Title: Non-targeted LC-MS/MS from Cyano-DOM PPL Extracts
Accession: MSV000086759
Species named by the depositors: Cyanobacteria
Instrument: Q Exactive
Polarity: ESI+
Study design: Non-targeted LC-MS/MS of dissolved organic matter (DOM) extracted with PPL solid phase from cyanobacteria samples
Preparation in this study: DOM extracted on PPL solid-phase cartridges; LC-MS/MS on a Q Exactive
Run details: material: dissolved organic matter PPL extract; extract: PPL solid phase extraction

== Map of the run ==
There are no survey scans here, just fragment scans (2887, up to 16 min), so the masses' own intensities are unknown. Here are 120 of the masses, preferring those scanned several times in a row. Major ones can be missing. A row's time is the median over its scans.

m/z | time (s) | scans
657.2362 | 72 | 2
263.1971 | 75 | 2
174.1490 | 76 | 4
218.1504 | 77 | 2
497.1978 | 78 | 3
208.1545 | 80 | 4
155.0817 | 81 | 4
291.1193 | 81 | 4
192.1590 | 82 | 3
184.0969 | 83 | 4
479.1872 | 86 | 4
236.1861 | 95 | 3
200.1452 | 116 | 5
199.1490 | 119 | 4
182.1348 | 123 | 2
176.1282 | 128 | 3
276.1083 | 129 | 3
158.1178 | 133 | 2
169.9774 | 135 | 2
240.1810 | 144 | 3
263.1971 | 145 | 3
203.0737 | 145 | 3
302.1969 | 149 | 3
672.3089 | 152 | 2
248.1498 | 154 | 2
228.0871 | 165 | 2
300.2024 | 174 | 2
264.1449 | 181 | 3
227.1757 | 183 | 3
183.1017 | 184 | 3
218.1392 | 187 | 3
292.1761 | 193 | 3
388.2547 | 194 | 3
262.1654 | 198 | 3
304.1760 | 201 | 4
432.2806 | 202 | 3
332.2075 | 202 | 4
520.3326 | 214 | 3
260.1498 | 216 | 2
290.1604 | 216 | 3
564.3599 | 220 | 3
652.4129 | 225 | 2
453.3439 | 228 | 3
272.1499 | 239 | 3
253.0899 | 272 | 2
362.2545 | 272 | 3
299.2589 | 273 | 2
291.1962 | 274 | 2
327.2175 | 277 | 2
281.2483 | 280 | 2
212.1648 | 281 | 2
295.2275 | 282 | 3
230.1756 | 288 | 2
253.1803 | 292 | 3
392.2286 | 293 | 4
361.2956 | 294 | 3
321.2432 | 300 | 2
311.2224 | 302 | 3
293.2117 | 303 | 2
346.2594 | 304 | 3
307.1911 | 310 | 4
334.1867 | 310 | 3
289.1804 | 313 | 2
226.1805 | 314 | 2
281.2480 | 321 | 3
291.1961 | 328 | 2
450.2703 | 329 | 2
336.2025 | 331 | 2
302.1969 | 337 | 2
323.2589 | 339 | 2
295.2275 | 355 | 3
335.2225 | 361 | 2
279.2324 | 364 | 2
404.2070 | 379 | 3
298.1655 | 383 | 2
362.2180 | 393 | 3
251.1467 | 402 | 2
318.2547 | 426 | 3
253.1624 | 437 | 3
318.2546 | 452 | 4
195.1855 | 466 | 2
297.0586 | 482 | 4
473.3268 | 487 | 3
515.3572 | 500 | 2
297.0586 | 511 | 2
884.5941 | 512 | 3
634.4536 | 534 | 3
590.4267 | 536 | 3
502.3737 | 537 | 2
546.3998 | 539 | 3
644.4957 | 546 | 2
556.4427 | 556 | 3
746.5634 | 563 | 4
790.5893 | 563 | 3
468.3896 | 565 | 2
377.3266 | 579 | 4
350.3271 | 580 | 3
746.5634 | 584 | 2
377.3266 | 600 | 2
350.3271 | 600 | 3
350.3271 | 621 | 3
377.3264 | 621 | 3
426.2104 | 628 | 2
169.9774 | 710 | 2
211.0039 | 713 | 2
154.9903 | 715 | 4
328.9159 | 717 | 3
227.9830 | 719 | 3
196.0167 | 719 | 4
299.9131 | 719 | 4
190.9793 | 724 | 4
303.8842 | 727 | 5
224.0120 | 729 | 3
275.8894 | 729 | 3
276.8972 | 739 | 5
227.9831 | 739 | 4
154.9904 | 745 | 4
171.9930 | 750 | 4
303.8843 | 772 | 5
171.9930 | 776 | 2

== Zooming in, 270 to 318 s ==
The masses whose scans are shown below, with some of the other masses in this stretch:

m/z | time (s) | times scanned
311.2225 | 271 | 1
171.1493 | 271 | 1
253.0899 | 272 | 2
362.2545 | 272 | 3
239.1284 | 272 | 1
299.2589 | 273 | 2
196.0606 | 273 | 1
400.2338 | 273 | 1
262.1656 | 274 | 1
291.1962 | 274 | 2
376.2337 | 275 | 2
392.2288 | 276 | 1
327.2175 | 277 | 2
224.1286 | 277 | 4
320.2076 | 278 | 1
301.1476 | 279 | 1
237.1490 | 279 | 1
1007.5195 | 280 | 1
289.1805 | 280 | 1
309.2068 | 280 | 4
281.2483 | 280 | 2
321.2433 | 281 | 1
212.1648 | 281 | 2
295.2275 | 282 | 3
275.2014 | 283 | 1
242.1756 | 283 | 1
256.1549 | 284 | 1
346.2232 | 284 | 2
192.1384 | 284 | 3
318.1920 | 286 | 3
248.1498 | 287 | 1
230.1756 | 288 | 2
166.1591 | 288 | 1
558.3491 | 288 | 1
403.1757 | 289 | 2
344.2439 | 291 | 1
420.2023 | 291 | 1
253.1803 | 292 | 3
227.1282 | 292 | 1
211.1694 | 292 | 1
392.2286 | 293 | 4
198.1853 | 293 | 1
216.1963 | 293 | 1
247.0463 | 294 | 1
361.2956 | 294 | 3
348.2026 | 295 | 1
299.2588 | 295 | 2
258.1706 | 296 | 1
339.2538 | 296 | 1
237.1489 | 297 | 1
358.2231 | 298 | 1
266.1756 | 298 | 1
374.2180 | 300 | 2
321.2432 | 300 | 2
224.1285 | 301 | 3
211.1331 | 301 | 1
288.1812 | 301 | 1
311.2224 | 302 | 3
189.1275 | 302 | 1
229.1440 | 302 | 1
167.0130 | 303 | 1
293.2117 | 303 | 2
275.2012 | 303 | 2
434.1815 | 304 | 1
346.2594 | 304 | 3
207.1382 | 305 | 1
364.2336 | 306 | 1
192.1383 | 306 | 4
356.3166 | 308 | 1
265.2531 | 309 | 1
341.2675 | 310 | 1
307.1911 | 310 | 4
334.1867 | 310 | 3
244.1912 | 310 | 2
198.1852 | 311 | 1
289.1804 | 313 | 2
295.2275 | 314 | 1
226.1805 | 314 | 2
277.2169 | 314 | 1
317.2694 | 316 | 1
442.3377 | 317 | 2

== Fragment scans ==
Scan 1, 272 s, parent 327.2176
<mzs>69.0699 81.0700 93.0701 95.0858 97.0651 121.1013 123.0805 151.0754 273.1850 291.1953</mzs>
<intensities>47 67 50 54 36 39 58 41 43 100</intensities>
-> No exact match. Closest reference: FA 18:2;O3 ([M+H-H2O]+ 311.2217), shifted by +15.9949 (+O). That gives C18H31O5+. The formula is firmer than the structure.
Peaks: 69.0699 C5H9+; 81.0700 C6H9+; 93.0701 C7H9+; 95.0858 C7H11+; 97.0651 C6H9O+; 121.1013 C9H13+; 123.0805 C8H11O+; 151.0754 C9H11O2+; 273.1850 C18H25O2+ (3 H2O lost); 291.1953 C18H27O3+ (2 H2O lost)

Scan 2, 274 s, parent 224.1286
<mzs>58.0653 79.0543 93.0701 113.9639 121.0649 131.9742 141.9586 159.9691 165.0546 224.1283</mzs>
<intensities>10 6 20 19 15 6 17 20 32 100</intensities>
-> Ion formula C12H18NO3+; adduct and structure open.
Peaks: 58.0653 C3H8N+; 79.0543 C6H7+; 93.0701 C7H9+; 121.0649 C8H9O+; 165.0546 C9H9O3+ (C3H9N lost); 224.1283 precursor

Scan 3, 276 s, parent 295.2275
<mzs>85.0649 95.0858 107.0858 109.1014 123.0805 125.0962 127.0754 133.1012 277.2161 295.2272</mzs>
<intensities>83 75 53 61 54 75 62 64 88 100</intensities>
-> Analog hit: 1-methyl-4-(6-methylhept-5-en-2-yl)-2,3-dioxabicyclo[2.2.2]oct-5-ene | CC(C)=CCCC(C)C12C=CC(C)(CC1)OO2 | [M+H]+ | delta +58.0419 | +C3H6O. Ion C18H31O3+, neutral C18H30O3. Treat the relationship as a lead only.
Peaks: 85.0649 C5H9O+; 95.0858 C7H11+; 107.0858 C8H11+; 109.1014 C8H13+; 123.0805 C8H11O+; 125.0962 C8H13O+; 133.1012 C10H13+; 277.2161 C18H29O2+ (H2O lost); 295.2272 precursor

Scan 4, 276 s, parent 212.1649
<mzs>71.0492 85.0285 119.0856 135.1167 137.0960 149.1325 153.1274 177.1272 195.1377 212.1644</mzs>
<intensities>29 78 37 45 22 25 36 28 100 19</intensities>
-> Ion formula C12H22NO2+; adduct and structure open.
Peaks: 71.0492 C4H7O+; 85.0285 C4H5O2+; 119.0856 C9H11+; 135.1167 C10H15+ (C2H7NO2 lost); 137.0960 C9H13O+ (C3H9NO lost); 149.1325 C11H17+ (CH5NO2 lost); 153.1274 C10H17O+ (C2H5NO lost); 177.1272 C12H17O+ (H2O + NH3 lost); 195.1377 C12H19O2+ (NH3 lost); 212.1644 precursor

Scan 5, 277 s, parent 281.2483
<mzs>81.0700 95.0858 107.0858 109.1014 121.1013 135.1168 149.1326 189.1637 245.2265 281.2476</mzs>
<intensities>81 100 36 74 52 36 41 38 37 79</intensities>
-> Ion formula C18H33O2+; adduct and structure open.
Peaks: 81.0700 C6H9+; 95.0858 C7H11+; 107.0858 C8H11+; 109.1014 C8H13+; 121.1013 C9H13+; 135.1168 C10H15+; 149.1326 C11H17+; 245.2265 C18H29+ (2 H2O lost); 281.2476 precursor

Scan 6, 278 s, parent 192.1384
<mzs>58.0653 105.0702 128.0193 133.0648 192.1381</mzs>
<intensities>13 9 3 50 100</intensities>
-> Ion formula C12H18NO+; adduct and structure open.
Peaks: 58.0653 C3H8N+; 105.0702 C8H9+ (C4H9NO lost); 133.0648 C9H9O+ (C3H9N lost); 192.1381 precursor

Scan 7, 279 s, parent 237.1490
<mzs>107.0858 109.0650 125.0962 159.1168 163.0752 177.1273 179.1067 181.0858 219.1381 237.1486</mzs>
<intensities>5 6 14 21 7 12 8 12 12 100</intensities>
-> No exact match. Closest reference: Walleminone, C=C1CC(O)C(O)C(C)C(=O)CC2C1CC2(C)C ([M+H]+ 253.1798), shifted by -16.0313 (-CH4). Formula C14H20O3, [M+H]+. The formula is firmer than the structure.
Peaks: 107.0858 C8H11+; 109.0650 C7H9O+; 125.0962 C8H13O+; 159.1168 C12H15+ (C2H6O3 lost); 163.0752 C10H11O2+ (C4H10O lost); 177.1273 C12H17O+ (C2H4O2 lost); 179.1067 C11H15O2+ (C3H6O lost); 181.0858 C10H13O3+ (C4H8 lost); 219.1381 C14H19O2+ (H2O lost); 237.1486 precursor

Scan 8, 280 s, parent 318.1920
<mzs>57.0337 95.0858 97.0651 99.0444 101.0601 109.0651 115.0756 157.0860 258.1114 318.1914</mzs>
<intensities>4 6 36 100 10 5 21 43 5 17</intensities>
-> Ion formula C15H28NO6+; adduct and structure open.
Peaks: 57.0337 C3H5O+; 95.0858 C7H11+; 97.0651 C6H9O+; 99.0444 C5H7O2+; 101.0601 C5H9O2+; 109.0651 C7H9O+; 115.0756 C6H11O2+; 157.0860 C8H13O3+; 318.1914 precursor

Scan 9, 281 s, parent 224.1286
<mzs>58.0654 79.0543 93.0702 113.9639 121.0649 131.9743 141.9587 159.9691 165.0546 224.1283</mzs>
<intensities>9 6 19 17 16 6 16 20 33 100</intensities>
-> Ion formula C12H18NO3+; adduct and structure open.
Peaks: 58.0654 C3H8N+; 79.0543 C6H7+; 93.0702 C7H9+; 121.0649 C8H9O+; 165.0546 C9H9O3+ (C3H9N lost); 224.1283 precursor

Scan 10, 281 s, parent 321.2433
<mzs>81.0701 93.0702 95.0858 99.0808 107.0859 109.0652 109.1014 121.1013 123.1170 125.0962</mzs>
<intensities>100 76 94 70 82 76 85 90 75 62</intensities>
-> Ion C20H33O3+, likely [M+H]+ of C20H32O3; structure open.
Peaks: 81.0701 C6H9+; 93.0702 C7H9+; 95.0858 C7H11+; 99.0808 C6H11O+; 107.0859 C8H11+; 109.0652 C7H9O+; 109.1014 C8H13+; 121.1013 C9H13+; 123.1170 C9H15+; 125.0962 C8H13O+

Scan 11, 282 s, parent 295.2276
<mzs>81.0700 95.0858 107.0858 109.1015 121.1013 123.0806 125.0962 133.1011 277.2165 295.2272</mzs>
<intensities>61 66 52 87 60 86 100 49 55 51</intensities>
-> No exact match. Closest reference: 1-methyl-4-(6-methylhept-5-en-2-yl)-2,3-dioxabicyclo[2.2.2]oct-5-ene, CC(C)=CCCC(C)C12C=CC(C)(CC1)OO2 ([M+H]+ 237.1849), shifted by +58.0419 (+C3H6O). Formula C18H30O3, [M+H]+. The link is tentative.
Peaks: 81.0700 C6H9+; 95.0858 C7H11+; 107.0858 C8H11+; 109.1015 C8H13+; 121.1013 C9H13+; 123.0806 C8H11O+; 125.0962 C8H13O+; 133.1011 C10H13+; 277.2165 C18H29O2+ (H2O lost); 295.2272 precursor

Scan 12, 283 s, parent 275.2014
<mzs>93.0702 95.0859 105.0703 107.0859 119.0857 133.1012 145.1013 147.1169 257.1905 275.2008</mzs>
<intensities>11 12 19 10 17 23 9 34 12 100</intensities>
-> Ion formula C18H27O2+; adduct and structure open. Class: Fatty Acyls.
Peaks: 93.0702 C7H9+; 95.0859 C7H11+; 105.0703 C8H9+; 107.0859 C8H11+; 119.0857 C9H11+; 133.1012 C10H13+; 145.1013 C11H13+; 147.1169 C11H15+; 257.1905 C18H25O+ (H2O lost); 275.2008 precursor

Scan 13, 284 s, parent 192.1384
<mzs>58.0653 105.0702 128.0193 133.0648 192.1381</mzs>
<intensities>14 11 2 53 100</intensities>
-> Ion formula C12H18NO+; adduct and structure open.
Peaks: 58.0653 C3H8N+; 105.0702 C8H9+ (C4H9NO lost); 133.0648 C9H9O+ (C3H9N lost); 192.1381 precursor

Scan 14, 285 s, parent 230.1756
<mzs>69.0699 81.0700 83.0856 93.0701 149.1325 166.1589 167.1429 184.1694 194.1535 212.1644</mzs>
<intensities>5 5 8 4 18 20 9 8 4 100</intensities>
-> Ion C12H24NO3+, likely [M+H]+ of C12H23NO3; structure open. Class: Fatty Acyls.
Ranked candidates for C12H23NO3 [M+H]+: 12-amino-12-oxododecanoic acid, NC(=O)CCCCCCCCCCC(=O)O (in silico): 21%; none of these: 79%
Peaks: 69.0699 C5H9+; 81.0700 C6H9+; 83.0856 C6H11+; 93.0701 C7H9+; 149.1325 C11H17+; 166.1589 C11H20N+ (CH2O2 + H2O lost); 167.1429 C11H19O+ (CH5NO2 lost); 184.1694 C11H22NO+ (CH2O2 lost); 194.1535 C12H20NO+ (2 H2O lost); 212.1644 C12H22NO2+ (H2O lost)

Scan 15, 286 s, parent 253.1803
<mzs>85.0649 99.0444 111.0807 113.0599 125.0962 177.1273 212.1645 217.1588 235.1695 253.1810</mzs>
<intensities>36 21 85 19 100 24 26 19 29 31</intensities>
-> Ion formula C15H25O3+; adduct and structure open.
Peaks: 85.0649 C5H9O+; 99.0444 C5H7O2+; 111.0807 C7H11O+; 113.0599 C6H9O2+; 125.0962 C8H13O+; 177.1273 C12H17O+ (C3H8O2 lost); 217.1588 C15H21O+ (2 H2O lost); 235.1695 C15H23O2+ (H2O lost); 253.1810 precursor

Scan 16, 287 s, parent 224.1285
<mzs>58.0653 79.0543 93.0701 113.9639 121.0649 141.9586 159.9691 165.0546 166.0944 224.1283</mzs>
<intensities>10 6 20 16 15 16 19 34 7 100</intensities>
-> Ion formula C12H18NO3+; adduct and structure open.
Peaks: 58.0653 C3H8N+; 79.0543 C6H7+; 93.0701 C7H9+; 121.0649 C8H9O+; 165.0546 C9H9O3+ (C3H9N lost); 224.1283 precursor

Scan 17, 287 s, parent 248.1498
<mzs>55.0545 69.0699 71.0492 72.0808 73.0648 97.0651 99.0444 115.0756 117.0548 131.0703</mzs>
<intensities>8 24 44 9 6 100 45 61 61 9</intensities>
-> Ion C11H22NO5+, likely [M+NH4]+ of C11H18O5; structure open.
Peaks: 55.0545 C4H7+; 69.0699 C5H9+; 71.0492 C4H7O+; 73.0648 C4H9O+; 97.0651 C6H9O+; 99.0444 C5H7O2+; 115.0756 C6H11O2+; 117.0548 C5H9O3+; 131.0703 C6H11O3+

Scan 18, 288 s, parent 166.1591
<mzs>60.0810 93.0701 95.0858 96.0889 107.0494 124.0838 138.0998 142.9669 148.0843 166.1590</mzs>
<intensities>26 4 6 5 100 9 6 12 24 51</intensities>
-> Ion formula C11H20N+; adduct and structure open. Possibly formed in the source.

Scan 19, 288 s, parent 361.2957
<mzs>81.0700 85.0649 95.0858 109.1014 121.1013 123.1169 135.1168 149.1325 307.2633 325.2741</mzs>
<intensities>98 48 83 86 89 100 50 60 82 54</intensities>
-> Ion C20H41O5+, likely [M+H]+ of C20H40O5; structure open.
Peaks: 81.0700 C6H9+; 85.0649 C5H9O+; 95.0858 C7H11+; 109.1014 C8H13+; 121.1013 C9H13+; 123.1169 C9H15+; 135.1168 C10H15+; 149.1325 C11H17+; 307.2633 C20H35O2+ (3 H2O lost); 325.2741 C20H37O3+ (2 H2O lost)

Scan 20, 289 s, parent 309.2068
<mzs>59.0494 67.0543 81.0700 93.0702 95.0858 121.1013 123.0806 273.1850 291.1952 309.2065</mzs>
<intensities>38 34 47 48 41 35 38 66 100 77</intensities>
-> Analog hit: FA 18:2;O3 | [M+H-2H2O]+ | delta +15.9949 | +O. Ion formula C18H29O4+. Likely change: an extra oxygen (hydroxylated or oxidized form). Treat the relationship as a lead only.
Peaks: 67.0543 C5H7+; 81.0700 C6H9+; 93.0702 C7H9+; 95.0858 C7H11+; 121.1013 C9H13+; 123.0806 C8H11O+; 273.1850 C18H25O2+ (2 H2O lost); 291.1952 C18H27O3+ (H2O lost); 309.2065 precursor

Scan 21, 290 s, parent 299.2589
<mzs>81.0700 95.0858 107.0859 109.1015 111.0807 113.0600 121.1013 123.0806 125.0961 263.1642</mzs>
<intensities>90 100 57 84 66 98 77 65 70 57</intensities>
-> Ion formula C18H35O3+; adduct and structure open.
Peaks: 81.0700 C6H9+; 95.0858 C7H11+; 107.0859 C8H11+; 109.1015 C8H13+; 111.0807 C7H11O+; 113.0600 C6H9O2+; 121.1013 C9H13+; 123.0806 C8H11O+; 125.0961 C8H13O+

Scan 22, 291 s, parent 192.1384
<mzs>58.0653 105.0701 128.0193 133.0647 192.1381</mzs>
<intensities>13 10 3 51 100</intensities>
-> Ion formula C12H18NO+; adduct and structure open.
Peaks: 58.0653 C3H8N+; 105.0701 C8H9+ (C4H9NO lost); 133.0647 C9H9O+ (C3H9N lost); 192.1381 precursor

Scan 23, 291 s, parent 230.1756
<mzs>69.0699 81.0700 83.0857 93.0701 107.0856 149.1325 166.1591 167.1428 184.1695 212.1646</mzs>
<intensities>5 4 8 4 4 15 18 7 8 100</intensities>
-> Ion C12H24NO3+, likely [M+H]+ of C12H23NO3; structure open. Class: Fatty Acyls.
Ranked candidates for C12H23NO3 [M+H]+: 12-amino-12-oxododecanoic acid, NC(=O)CCCCCCCCCCC(=O)O (in silico): 21%; none of these: 79%
Peaks: 69.0699 C5H9+; 81.0700 C6H9+; 83.0857 C6H11+; 93.0701 C7H9+; 107.0856 C8H11+; 149.1325 C11H17+; 166.1591 C11H20N+ (CH2O2 + H2O lost); 167.1428 C11H19O+ (CH5NO2 lost); 184.1695 C11H22NO+ (CH2O2 lost); 212.1646 C12H22NO2+ (H2O lost)

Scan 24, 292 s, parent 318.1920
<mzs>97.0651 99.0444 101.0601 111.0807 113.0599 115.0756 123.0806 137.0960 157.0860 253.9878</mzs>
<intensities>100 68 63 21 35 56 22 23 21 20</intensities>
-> Ion formula C15H28NO6+; adduct and structure open.
Peaks: 97.0651 C6H9O+; 99.0444 C5H7O2+; 101.0601 C5H9O2+; 111.0807 C7H11O+; 113.0599 C6H9O2+; 115.0756 C6H11O2+; 123.0806 C8H11O+; 137.0960 C9H13O+; 157.0860 C8H13O3+

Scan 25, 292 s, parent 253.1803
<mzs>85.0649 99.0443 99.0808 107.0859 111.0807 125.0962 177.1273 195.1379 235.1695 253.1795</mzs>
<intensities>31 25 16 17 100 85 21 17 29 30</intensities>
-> Ion formula C15H25O3+; adduct and structure open.
Peaks: 85.0649 C5H9O+; 99.0443 C5H7O2+; 99.0808 C6H11O+; 107.0859 C8H11+; 111.0807 C7H11O+; 125.0962 C8H13O+; 177.1273 C12H17O+ (C3H8O2 lost); 195.1379 C12H19O2+ (C3H6O lost); 235.1695 C15H23O2+ (H2O lost); 253.1795 precursor

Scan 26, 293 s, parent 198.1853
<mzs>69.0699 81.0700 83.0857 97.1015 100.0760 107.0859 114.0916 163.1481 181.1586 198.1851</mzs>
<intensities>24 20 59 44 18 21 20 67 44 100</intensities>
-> Ion formula C12H24NO+; adduct and structure open.
Peaks: 69.0699 C5H9+; 81.0700 C6H9+; 83.0857 C6H11+; 97.1015 C7H13+; 100.0760 C5H10NO+ (C7H14 lost); 107.0859 C8H11+; 114.0916 C6H12NO+ (C6H12 lost); 163.1481 C12H19+ (H2O + NH3 lost); 181.1586 C12H21O+ (NH3 lost); 198.1851 precursor

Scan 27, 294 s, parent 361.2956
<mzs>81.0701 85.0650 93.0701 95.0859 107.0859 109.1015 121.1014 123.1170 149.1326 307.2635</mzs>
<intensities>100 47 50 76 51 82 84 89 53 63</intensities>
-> Ion C20H41O5+, likely [M+H]+ of C20H40O5; structure open.
Peaks: 81.0701 C6H9+; 85.0650 C5H9O+; 93.0701 C7H9+; 95.0859 C7H11+; 107.0859 C8H11+; 109.1015 C8H13+; 121.1014 C9H13+; 123.1170 C9H15+; 149.1326 C11H17+; 307.2635 C20H35O2+ (3 H2O lost)

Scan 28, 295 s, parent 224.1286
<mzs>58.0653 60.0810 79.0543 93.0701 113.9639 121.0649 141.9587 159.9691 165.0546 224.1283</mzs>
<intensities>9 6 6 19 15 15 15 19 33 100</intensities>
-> Ion formula C12H18NO3+; adduct and structure open.
Peaks: 58.0653 C3H8N+; 60.0810 C3H10N+; 79.0543 C6H7+; 93.0701 C7H9+; 121.0649 C8H9O+; 165.0546 C9H9O3+ (C3H9N lost); 224.1283 precursor

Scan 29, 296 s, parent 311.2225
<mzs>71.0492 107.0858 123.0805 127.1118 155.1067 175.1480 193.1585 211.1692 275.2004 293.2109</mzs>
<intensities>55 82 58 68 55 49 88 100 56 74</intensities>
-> Ion formula C18H31O4+; adduct and structure open.
Peaks: 71.0492 C4H7O+; 107.0858 C8H11+; 123.0805 C8H11O+; 127.1118 C8H15O+; 155.1067 C9H15O2+; 175.1480 C13H19+; 193.1585 C13H21O+; 211.1692 C13H23O2+; 275.2004 C18H27O2+ (2 H2O lost); 293.2109 C18H29O3+ (H2O lost)

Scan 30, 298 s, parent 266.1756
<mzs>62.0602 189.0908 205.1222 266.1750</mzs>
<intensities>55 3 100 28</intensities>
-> Ion formula C15H24NO3+; adduct and structure open.
Ranked candidates for C15H23NO3 [M+H]+: 2-hydroxy-N-(2-hydroxyethyl)-3,5-di(propan-2-yl)benzamide, CC(C)c1cc(C(=O)NCCO)c(O)c(C(C)C)c1: 31%; none of these: 69%
Peaks: 62.0602 C2H8NO+; 205.1222 C13H17O2+ (C2H7NO lost); 266.1750 precursor

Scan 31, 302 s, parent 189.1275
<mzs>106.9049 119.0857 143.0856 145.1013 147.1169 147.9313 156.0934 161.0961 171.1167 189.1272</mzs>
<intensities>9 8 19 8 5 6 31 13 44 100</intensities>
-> Ion formula C13H17O+; adduct and structure open.
Peaks: 119.0857 C9H11+ (C4H6O lost); 143.0856 C11H11+ (C2H6O lost); 145.1013 C11H13+ (C2H4O lost); 147.1169 C11H15+ (C2H2O lost); 156.0934 C12H12+•; 161.0961 C11H13O+ (C2H4 lost); 171.1167 C13H15+ (H2O lost); 189.1272 precursor

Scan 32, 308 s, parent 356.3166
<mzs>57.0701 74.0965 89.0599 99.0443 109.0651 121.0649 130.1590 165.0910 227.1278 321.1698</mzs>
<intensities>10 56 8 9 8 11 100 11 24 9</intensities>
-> Formula candidates: C21H42NO3+ 0.66. The first would be C21H41NO3 as [M+H]+. Assuming C21H42NO3+: peaks explained: 165.0910 C10H13O2+, 130.1590 C8H20N+, 121.0649 C8H9O+, 109.0651 C7H9O+, 99.0443 C5H7O2+, 74.0965 C4H12N+, 57.0701 C4H9+.

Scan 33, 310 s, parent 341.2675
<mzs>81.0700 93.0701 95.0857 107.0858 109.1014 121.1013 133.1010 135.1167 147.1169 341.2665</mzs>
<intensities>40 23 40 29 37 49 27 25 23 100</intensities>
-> Fragments with one fitting formula: 135.1167 C10H15+, 133.1010 C10H13+, 121.1013 C9H13+, 109.1014 C8H13+, 107.0858 C8H11+, 95.0857 C7H11+, 93.0701 C7H9+, 81.0700 C6H9+.

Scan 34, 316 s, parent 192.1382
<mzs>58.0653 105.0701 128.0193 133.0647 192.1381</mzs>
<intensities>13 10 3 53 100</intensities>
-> Ion formula C12H18NO+; adduct and structure open.
Peaks: 58.0653 C3H8N+; 105.0701 C8H9+ (C4H9NO lost); 133.0647 C9H9O+ (C3H9N lost); 192.1381 precursor

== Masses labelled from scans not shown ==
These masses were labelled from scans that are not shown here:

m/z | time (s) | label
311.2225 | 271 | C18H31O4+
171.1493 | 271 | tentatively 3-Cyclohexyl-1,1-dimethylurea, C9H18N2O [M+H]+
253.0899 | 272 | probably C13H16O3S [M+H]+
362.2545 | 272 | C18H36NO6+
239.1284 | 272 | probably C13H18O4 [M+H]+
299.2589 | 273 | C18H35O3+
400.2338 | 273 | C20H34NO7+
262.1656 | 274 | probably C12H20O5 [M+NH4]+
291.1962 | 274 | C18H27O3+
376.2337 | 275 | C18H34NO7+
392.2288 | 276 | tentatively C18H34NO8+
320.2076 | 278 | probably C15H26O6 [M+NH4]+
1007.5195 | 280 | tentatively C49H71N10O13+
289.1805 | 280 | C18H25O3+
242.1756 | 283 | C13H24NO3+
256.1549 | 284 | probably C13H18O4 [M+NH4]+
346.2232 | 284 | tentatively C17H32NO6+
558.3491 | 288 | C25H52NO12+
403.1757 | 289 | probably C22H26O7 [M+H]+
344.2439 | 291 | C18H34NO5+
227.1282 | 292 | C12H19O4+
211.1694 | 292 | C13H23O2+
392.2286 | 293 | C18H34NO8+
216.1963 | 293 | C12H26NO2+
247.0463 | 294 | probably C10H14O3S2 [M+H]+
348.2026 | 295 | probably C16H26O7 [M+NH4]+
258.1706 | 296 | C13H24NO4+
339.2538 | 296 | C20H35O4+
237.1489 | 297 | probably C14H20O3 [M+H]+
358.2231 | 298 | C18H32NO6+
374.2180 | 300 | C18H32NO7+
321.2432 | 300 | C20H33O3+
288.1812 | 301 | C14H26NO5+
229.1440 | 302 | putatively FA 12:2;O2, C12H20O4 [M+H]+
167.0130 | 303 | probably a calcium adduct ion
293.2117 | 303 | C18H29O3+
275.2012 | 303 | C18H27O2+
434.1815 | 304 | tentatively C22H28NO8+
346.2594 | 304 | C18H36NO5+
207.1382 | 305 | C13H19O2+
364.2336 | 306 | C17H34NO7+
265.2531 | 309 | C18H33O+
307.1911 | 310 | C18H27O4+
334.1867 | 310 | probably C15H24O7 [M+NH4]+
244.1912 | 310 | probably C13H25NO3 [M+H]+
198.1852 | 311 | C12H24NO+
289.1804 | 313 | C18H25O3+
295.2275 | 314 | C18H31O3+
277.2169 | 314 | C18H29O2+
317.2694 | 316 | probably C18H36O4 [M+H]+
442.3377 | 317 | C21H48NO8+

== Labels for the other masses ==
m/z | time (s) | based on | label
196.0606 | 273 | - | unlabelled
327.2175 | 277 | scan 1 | C18H31O5+
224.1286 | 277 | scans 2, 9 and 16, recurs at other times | C12H18NO3+ (perhaps background, or a peak's tail)
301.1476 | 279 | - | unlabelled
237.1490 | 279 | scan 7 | probably C14H20O3 [M+H]+
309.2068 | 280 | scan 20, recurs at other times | C18H29O4+ (perhaps background, or a peak's tail)
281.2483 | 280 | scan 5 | C18H33O2+
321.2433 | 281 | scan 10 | probably C20H32O3 [M+H]+
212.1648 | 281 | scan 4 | C12H22NO2+
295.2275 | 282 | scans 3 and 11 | probably C18H30O3 [M+H]+
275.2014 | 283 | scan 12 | C18H27O2+
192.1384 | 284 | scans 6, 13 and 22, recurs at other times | C12H18NO+ (perhaps background, or a peak's tail)
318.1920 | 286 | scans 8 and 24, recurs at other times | C15H28NO6+ (perhaps background, or a peak's tail)
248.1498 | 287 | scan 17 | probably C11H18O5 [M+NH4]+
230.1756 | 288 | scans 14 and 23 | probably C12H23NO3 [M+H]+
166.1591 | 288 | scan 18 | probably C11H20N+
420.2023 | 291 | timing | probably [M+NH4]+ of the molecule that gives 403.1757 (C22H26O7)
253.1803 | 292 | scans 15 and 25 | C15H25O3+
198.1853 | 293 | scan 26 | C12H24NO+
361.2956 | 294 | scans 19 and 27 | probably C20H40O5 [M+H]+
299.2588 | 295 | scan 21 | C18H35O3+
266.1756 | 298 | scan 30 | C15H24NO3+
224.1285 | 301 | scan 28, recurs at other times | C12H18NO3+ (perhaps background, or a peak's tail)
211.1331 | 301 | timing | probably [M+H-H2O]+ of the molecule that gives 229.1440 (putatively FA 12:2;O2)
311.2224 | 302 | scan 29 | C18H31O4+
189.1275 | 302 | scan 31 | C13H17O+
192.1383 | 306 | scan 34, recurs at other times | C12H18NO+ (perhaps background, or a peak's tail)
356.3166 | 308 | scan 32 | unlabelled
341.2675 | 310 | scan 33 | unlabelled
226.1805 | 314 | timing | probably [M+H-H2O]+ of the molecule that gives 244.1912 (C13H25NO3)

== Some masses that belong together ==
- At 289 s, 2 masses probably come from one molecule, C22H26O7: 403.1757 [M+H]+ and 420.2023 [M+NH4]+.
- At 302 s, 2 masses probably come from one molecule, putatively FA 12:2;O2 (C12H20O4): 229.1440 [M+H]+ and 211.1331 [M+H-H2O]+.
- At 310 s, 2 masses probably come from one molecule, C13H25NO3: 244.1912 [M+H]+ and 226.1805 [M+H-H2O]+.